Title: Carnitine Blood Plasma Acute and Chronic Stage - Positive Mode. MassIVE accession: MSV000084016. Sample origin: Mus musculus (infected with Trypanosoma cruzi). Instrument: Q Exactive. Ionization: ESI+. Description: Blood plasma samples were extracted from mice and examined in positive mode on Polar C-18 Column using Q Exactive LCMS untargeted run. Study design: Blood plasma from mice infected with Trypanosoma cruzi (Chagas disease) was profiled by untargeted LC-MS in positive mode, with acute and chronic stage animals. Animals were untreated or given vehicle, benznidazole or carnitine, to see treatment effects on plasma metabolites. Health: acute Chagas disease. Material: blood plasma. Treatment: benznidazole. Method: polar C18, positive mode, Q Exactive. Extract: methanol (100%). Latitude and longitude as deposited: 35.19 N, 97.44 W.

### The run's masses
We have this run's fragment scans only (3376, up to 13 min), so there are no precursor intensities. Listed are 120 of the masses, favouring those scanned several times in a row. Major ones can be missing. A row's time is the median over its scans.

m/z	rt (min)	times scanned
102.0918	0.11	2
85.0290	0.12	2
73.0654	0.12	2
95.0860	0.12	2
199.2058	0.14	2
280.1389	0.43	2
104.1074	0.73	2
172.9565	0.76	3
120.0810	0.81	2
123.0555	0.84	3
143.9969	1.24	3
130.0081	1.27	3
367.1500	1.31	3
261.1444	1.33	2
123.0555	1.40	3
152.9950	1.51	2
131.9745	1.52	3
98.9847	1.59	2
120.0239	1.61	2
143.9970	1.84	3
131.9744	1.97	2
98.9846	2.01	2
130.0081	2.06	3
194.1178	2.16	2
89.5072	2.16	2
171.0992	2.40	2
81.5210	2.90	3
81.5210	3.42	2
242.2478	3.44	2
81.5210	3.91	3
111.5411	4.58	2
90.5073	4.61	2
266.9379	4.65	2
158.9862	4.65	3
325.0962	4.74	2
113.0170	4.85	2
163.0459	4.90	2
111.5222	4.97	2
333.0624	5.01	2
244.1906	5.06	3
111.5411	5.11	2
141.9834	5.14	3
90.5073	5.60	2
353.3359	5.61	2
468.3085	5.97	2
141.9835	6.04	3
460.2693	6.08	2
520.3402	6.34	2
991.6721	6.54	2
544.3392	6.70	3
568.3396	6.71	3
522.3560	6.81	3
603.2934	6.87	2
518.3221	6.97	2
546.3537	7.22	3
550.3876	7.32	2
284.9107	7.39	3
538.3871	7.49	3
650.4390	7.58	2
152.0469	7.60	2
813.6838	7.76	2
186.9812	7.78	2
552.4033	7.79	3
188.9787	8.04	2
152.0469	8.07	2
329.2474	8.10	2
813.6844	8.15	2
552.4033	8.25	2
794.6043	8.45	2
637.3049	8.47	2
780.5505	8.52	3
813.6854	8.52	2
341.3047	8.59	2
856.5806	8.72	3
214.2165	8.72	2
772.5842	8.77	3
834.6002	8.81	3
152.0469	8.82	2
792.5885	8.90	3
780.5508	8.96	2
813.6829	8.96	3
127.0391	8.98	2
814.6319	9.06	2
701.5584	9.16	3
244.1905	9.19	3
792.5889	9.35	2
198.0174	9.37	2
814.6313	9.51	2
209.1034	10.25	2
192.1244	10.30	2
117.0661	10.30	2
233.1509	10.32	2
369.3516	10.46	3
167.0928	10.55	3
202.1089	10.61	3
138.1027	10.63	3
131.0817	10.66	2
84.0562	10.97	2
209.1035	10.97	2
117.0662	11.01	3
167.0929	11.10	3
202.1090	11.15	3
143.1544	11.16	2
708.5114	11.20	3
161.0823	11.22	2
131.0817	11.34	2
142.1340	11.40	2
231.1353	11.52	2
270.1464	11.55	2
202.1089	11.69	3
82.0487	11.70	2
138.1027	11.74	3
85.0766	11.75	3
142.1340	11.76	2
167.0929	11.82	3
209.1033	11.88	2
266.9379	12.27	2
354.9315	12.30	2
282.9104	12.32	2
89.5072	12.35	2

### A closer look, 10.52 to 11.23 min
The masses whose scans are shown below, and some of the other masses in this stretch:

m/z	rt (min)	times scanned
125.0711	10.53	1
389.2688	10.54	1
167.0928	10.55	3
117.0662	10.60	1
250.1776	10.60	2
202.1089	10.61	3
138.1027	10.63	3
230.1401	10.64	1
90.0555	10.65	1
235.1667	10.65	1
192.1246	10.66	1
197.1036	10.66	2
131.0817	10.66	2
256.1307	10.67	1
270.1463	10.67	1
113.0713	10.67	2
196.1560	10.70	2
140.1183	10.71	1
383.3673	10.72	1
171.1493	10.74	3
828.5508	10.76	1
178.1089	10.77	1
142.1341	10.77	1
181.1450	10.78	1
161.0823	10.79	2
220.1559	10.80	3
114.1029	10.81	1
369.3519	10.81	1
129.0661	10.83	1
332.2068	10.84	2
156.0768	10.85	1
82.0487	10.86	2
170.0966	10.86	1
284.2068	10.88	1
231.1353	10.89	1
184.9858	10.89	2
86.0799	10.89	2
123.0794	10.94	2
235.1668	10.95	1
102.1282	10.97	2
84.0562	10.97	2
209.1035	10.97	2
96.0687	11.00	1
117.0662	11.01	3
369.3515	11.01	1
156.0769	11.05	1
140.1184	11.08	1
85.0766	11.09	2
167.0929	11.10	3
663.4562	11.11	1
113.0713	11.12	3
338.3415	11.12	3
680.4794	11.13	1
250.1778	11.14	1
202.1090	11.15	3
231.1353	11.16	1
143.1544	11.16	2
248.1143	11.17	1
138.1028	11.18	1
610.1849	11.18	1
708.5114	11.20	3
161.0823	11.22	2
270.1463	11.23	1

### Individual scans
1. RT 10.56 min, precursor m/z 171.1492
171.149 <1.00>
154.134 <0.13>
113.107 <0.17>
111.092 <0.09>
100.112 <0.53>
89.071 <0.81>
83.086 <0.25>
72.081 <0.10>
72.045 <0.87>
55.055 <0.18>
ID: Likely formula C9H18N2O ([M+H]+, ion C9H19N2O+). Estimated probability 0.76.
Assigned peaks:
  55.055: C4H7+
  72.045: C3H6NO+ (C6H13N lost)
  72.081: C4H10N+ (C5H9NO lost)
  83.086: C6H11+ (C3H8N2O lost)
  89.071: C3H9N2O+ (C6H10 lost)
  100.112: C6H14N+ (C3H5NO lost)
  111.092: C6H11N2+ (C3H8O lost)
  113.107: C6H13N2+ (C3H6O lost)
  171.149: C9H19N2O+ precursor

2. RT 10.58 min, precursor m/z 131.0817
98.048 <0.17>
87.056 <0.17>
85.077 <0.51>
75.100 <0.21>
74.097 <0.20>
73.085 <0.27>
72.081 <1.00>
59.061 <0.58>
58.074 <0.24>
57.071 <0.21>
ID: Likely formula C5H10N2O2 ([M+H]+, ion C5H11N2O2+). Estimated probability 0.84.
Assigned peaks:
  57.071: C4H9+ (CH2N2O2 lost)
  59.061: C2H7N2+ (C3H4O2 lost)
  72.081: C4H10N+ (CHNO2 lost)
  85.077: C4H9N2+ (CH2O2 lost)
  87.056: C3H7N2O+ (C2H4O lost)

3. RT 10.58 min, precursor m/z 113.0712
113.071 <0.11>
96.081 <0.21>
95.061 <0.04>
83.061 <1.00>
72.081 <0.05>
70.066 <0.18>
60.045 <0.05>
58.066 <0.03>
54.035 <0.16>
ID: Likely formula C5H8N2O ([M+H]+, ion C5H9N2O+). Estimated probability 0.76.
Assigned peaks:
  54.035: C3H4N+ (C2H5NO lost)
  60.045: C2H6NO+ (C3H3N lost)
  70.066: C4H8N+ (HNCO lost)
  83.061: C4H7N2+ (CH2O lost)
  95.061: C5H7N2+ (H2O lost)
  113.071: C5H9N2O+ precursor

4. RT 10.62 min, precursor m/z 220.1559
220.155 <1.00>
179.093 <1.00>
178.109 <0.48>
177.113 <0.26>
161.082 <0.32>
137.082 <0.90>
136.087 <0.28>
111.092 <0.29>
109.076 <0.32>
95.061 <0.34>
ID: Tentative composition C11H18N5+. Estimated probability 0.52.
Assigned peaks:
  95.061: C5H7N2+
  109.076: C6H9N2+
  111.092: C6H11N2+
  136.087: C7H10N3+ (C4H8N2 lost)
  137.082: C6H9N4+ (C5H9N lost)
  161.082: C8H9N4+ (C3H9N lost)
  178.109: C8H12N5+ (C3H6 lost)
  220.155: C11H18N5+ precursor

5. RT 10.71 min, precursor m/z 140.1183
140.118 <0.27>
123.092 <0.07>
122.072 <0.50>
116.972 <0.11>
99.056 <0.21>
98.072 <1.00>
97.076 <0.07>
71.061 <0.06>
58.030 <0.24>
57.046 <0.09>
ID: Ion formula C7H14N3+; adduct and structure open.

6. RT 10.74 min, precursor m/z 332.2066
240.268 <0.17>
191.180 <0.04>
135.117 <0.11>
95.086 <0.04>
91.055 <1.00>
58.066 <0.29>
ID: Formula candidates: C16H30NO6+, score 0.82. Assuming C16H30NO6+: assigned product ions: 191.180 C14H23+, 135.117 C10H15+, 95.086 C7H11+, 91.055 C7H7+, 58.066 C3H8N+. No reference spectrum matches.

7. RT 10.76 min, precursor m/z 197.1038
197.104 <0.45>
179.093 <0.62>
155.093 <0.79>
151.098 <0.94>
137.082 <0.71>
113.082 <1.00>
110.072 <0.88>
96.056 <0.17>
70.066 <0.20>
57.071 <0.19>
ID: Tentative composition C8H13N4O2+. Estimated probability 0.77.
Assigned peaks:
  57.071: C4H9+
  70.066: C4H8N+
  96.056: C4H6N3+
  110.072: C5H8N3+ (C3H5NO2 lost)
  113.082: C4H9N4+ (C4H4O2 lost)
  137.082: C6H9N4+ (C2H4O2 lost)
  151.098: C7H11N4+ (CH2O2 lost)
  155.093: C6H11N4O+ (C2H2O lost)
  179.093: C8H11N4O+ (H2O lost)
  197.104: C8H13N4O2+ precursor

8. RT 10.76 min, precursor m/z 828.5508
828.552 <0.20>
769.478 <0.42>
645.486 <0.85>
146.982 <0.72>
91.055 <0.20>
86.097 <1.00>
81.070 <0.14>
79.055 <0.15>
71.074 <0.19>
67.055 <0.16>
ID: Likely formula C46H80NO8P ([M+Na]+, ion C46H80NNaO8P+). Estimated probability 0.81. Class: Glycerophospholipids.
Assigned peaks:
  67.055: C5H7+
  79.055: C6H7+
  81.070: C6H9+
  86.097: C5H12N+
  91.055: C7H7+
  146.982: C2H5NaO4P+
  769.478: C43H71NaO8P+ (C3H9N lost)
  828.552: C46H80NNaO8P+ precursor

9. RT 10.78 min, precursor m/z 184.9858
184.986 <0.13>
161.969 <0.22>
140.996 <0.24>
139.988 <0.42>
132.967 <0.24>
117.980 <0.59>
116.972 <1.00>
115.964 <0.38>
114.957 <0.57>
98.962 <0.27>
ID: Reads as inorganic or metal-containing ion. Estimated probability 0.80.

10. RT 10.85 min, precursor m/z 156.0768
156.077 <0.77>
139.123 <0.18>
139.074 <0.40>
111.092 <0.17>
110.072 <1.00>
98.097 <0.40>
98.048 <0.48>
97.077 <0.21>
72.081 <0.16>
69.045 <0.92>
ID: Likely formula C6H9N3O2 ([M+H]+, ion C6H10N3O2+). Estimated probability 0.85.
Assigned peaks:
  69.045: C3H5N2+ (C3H5NO2 lost)
  72.081: C4H10N+ (C2N2O2 lost)
  97.077: C5H9N2+ (CHNO2 lost)
  110.072: C5H8N3+ (CH2O2 lost)
  139.074: C6H9N3O+•
  156.077: C6H10N3O2+ precursor
Chance of each structure for C6H9N3O2 [M+H]+:
  histidine, NC(Cc1c[nH]cn1)C(=O)O: 0.13
  3-(1-Pyrazolyl)-alanine, NC(Cn1cccn1)C(=O)O: 0.07
  2-(pyrazol-1-ylamino)propanoic acid, CC(Nn1cccn1)C(=O)O: 0.07
  not listed: 0.73

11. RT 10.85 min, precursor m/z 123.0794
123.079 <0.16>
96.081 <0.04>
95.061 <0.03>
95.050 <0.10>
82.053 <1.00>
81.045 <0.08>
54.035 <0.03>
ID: Fragments with one fitting formula: 95.050 C6H7O+, 81.045 C4H5N2+. No confident formula. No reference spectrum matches.

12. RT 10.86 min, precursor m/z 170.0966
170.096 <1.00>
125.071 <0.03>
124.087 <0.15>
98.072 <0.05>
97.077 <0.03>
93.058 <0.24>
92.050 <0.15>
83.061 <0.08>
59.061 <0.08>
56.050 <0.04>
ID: Ion formula C12H12N+; adduct and structure open.

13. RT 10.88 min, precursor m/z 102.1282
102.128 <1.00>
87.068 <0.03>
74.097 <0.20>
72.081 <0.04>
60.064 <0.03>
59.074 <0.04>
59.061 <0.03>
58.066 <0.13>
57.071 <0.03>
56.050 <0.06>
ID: [M+H]+ of C6H15N; best candidate, uncertain: Triethylamine, CCN(CC)CC. Estimated probability 0.59. Class: Organonitrogen compounds.
Assigned peaks:
  57.071: C4H9+ (C2H7N lost)
  58.066: C3H8N+ (C3H8 lost)
  72.081: C4H10N+ (C2H6 lost)
  74.097: C4H12N+ (C2H4 lost)
  102.128: C6H16N+ precursor
Chance of each structure for C6H15N [M+H]+:
  Triethylamine, CCN(CC)CC: 0.59
  N,N-dimethylbutylamine, CCCCN(C)C: 0.04
  hexylamine, CCCCCCN: 0.03
  not listed: 0.34

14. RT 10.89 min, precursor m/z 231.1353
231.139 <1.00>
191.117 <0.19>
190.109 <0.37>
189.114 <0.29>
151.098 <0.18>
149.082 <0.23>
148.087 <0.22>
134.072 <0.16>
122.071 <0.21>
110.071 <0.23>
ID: Formula candidates: C11H15N6+, score 0.75. Assuming C11H15N6+: assigned product ions: 190.109 C9H12N5+, 189.114 C10H13N4+, 151.098 C7H11N4+, 149.082 C7H9N4+, 148.087 C8H10N3+, 134.072 C7H8N3+, 122.071 C6H8N3+, 110.071 C5H8N3+. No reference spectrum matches.

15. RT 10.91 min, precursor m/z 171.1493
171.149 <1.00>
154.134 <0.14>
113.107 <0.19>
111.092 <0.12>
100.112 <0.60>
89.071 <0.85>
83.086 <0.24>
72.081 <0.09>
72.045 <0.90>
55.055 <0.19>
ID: Likely formula C9H18N2O ([M+H]+, ion C9H19N2O+). Estimated probability 0.76.
Assigned peaks:
  55.055: C4H7+
  72.045: C3H6NO+ (C6H13N lost)
  72.081: C4H10N+ (C5H9NO lost)
  83.086: C6H11+ (C3H8N2O lost)
  89.071: C3H9N2O+ (C6H10 lost)
  100.112: C6H14N+ (C3H5NO lost)
  111.092: C6H11N2+ (C3H8O lost)
  113.107: C6H13N2+ (C3H6O lost)
  171.149: C9H19N2O+ precursor

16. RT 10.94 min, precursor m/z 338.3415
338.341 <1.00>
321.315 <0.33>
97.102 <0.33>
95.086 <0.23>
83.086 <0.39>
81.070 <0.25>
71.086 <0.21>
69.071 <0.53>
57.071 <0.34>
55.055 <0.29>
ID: Likely formula C22H43NO ([M+H]+, ion C22H44NO+). Estimated probability 0.92. Class: Fatty Acyls.
Assigned peaks:
  55.055: C4H7+
  57.071: C4H9+
  69.071: C5H9+
  71.086: C5H11+
  81.070: C6H9+
  83.086: C6H11+
  95.086: C7H11+
  97.102: C7H13+
  321.315: C22H41O+ (NH3 lost)
  338.341: C22H44NO+ precursor

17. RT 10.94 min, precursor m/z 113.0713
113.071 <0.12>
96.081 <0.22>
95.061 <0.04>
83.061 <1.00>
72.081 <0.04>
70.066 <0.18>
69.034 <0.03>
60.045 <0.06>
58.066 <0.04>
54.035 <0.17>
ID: Likely formula C5H8N2O ([M+H]+, ion C5H9N2O+). Estimated probability 0.76.
Assigned peaks:
  54.035: C3H4N+ (C2H5NO lost)
  60.045: C2H6NO+ (C3H3N lost)
  70.066: C4H8N+ (HNCO lost)
  83.061: C4H7N2+ (CH2O lost)
  113.071: C5H9N2O+ precursor

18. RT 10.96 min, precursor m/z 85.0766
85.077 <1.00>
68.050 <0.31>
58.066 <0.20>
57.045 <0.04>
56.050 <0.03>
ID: Likely formula C4H8N2 ([M+H]+, ion C4H9N2+). Estimated probability 0.71.
Assigned peaks:
  56.050: C3H6N+ (CH3N lost)
  57.045: C2H5N2+ (C2H4 lost)
  58.066: C3H8N+ (HCN lost)
  68.050: C4H6N+ (NH3 lost)
  85.077: C4H9N2+ precursor
Chance of each structure for C4H8N2 [M+H]+:
  4-aminobutanenitrile, N#CCCCN: 0.11
  2-methylpropane-1,3-diimine, CC(C=N)C=N: 0.04
  not listed: 0.85

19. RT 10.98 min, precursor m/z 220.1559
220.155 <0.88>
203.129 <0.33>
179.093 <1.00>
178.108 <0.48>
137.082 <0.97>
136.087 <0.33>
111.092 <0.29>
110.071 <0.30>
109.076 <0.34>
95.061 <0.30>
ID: Precursor loses NH3 to 203.129, C3H6 to 178.108. Fragments with one fitting formula: 136.087 C7H10N3+, 111.092 C6H11N2+, 110.071 C5H8N3+, 109.076 C6H9N2+, 95.061 C5H7N2+. Commonly read as 110.071 (histidine immonium), though other structures fit. No confident formula. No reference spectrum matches.

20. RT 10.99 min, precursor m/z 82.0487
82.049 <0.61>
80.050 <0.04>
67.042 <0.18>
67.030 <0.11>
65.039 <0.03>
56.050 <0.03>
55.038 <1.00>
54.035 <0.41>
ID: Precursor loses HCN to 55.038. No confident formula. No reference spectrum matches.

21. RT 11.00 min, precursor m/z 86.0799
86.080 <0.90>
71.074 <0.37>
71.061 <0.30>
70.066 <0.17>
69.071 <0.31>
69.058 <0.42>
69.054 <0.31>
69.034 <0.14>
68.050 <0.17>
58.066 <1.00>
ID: Precursor loses NH3 to 69.054. No confident formula. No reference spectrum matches.

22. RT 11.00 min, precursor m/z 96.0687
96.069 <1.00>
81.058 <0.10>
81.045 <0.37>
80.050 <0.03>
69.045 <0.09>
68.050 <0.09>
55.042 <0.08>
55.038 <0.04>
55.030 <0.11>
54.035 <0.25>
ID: Fragments with one fitting formula: 81.045 C4H5N2+, 80.050 C5H6N+, 69.045 C3H5N2+, 68.050 C4H6N+, 55.030 C2H3N2+, 54.035 C3H4N+. No confident formula. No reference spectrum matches.

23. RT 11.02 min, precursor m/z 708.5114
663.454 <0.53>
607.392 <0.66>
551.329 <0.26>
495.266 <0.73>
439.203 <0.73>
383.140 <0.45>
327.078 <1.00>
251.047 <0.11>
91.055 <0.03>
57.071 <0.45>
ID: Precursor loses C2H7N to 663.454. Fragments with one fitting formula: 57.071 C4H9+. No confident formula. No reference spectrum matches.

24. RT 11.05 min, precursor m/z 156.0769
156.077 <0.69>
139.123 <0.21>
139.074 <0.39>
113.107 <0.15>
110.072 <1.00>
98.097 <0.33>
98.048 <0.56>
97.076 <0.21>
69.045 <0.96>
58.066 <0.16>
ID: Likely formula C6H9N3O2 ([M+H]+, ion C6H10N3O2+). Estimated probability 0.85.
Assigned peaks:
  58.066: C3H8N+ (C3H2N2O2 lost)
  69.045: C3H5N2+ (C3H5NO2 lost)
  97.076: C5H9N2+ (CHNO2 lost)
  110.072: C5H8N3+ (CH2O2 lost)
  139.074: C6H9N3O+•
  156.077: C6H10N3O2+ precursor
Chance of each structure for C6H9N3O2 [M+H]+:
  histidine, NC(Cc1c[nH]cn1)C(=O)O: 0.13
  3-(1-Pyrazolyl)-alanine, NC(Cn1cccn1)C(=O)O: 0.07
  2-(pyrazol-1-ylamino)propanoic acid, CC(Nn1cccn1)C(=O)O: 0.07
  not listed: 0.73

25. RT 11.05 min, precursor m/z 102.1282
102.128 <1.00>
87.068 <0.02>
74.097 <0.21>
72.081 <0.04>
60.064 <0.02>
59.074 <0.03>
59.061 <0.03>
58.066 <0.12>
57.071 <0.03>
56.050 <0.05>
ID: Likely Triethylamine, CCN(CC)CC (C6H15N, [M+H]+). Estimated probability 0.75. Class: Organonitrogen compounds.
Assigned peaks:
  57.071: C4H9+ (C2H7N lost)
  58.066: C3H8N+ (C3H8 lost)
  72.081: C4H10N+ (C2H6 lost)
  74.097: C4H12N+ (C2H4 lost)
  102.128: C6H16N+ precursor
Chance of each structure for C6H15N [M+H]+:
  Triethylamine, CCN(CC)CC: 0.75
  not listed: 0.25

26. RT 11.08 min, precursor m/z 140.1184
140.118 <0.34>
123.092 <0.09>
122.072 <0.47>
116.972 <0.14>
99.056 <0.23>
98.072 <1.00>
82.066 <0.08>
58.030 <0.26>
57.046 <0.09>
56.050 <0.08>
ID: Ion formula C7H14N3+; adduct and structure open.

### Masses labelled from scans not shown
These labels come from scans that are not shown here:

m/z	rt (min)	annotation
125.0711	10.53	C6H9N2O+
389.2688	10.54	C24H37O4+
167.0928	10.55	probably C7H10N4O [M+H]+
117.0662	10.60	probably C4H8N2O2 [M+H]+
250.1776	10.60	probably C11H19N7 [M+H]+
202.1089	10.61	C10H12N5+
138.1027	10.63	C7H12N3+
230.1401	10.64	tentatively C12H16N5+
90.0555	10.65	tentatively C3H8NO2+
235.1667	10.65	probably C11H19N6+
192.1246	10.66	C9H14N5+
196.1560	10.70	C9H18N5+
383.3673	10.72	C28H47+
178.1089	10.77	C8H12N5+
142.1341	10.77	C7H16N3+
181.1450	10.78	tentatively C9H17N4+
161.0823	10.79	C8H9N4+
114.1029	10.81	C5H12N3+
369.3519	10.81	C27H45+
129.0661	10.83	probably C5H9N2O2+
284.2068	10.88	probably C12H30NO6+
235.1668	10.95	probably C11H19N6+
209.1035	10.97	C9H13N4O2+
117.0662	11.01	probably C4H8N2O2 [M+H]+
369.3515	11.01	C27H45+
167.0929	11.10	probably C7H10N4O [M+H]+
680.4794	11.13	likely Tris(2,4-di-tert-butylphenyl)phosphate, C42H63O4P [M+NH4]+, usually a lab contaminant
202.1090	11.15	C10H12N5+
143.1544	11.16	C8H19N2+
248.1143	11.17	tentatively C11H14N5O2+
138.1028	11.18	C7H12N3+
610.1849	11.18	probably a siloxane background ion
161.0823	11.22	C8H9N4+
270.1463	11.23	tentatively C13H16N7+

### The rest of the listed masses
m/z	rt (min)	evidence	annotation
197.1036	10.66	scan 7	tentatively C8H13N4O2+
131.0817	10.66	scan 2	probably C5H10N2O2 [M+H]+
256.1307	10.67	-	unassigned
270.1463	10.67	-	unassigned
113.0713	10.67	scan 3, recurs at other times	probably C5H8N2O [M+H]+ (perhaps background, or a peak's tail)
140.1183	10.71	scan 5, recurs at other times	probably C7H14N3+ (perhaps background, or a peak's tail)
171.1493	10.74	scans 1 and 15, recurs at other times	probably C9H18N2O [M+H]+ (perhaps background, or a peak's tail)
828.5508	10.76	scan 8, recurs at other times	probably C46H80NO8P [M+Na]+ (perhaps background, or a peak's tail)
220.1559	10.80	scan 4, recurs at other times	tentatively C11H18N5+ (perhaps background, or a peak's tail)
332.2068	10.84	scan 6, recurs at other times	unassigned (perhaps background, or a peak's tail)
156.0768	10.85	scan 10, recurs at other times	probably C6H9N3O2 [M+H]+ (perhaps background, or a peak's tail)
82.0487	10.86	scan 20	unassigned
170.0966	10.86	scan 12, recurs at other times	probably C12H12N+ (perhaps background, or a peak's tail)
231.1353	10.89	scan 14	unassigned
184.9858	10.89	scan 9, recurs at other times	probably an inorganic or metal-containing ion (perhaps background, or a peak's tail)
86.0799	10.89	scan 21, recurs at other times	unassigned (perhaps background, or a peak's tail)
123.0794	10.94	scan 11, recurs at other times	unassigned (perhaps background, or a peak's tail)
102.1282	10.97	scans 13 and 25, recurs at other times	likely Triethylamine, C6H15N [M+H]+, usually a lab contaminant (perhaps background, or a peak's tail)
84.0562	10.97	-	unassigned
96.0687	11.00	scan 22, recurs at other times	unassigned (perhaps background, or a peak's tail)
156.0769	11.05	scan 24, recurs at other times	probably C6H9N3O2 [M+H]+ (perhaps background, or a peak's tail)
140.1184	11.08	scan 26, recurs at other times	probably C7H14N3+ (perhaps background, or a peak's tail)
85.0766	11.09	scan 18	probably C4H8N2 [M+H]+
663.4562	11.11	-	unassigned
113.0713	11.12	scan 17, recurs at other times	probably C5H8N2O [M+H]+ (perhaps background, or a peak's tail)
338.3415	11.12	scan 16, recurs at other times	probably C22H43NO [M+H]+ (perhaps background, or a peak's tail)
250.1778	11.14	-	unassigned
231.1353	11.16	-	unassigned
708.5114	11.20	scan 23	unassigned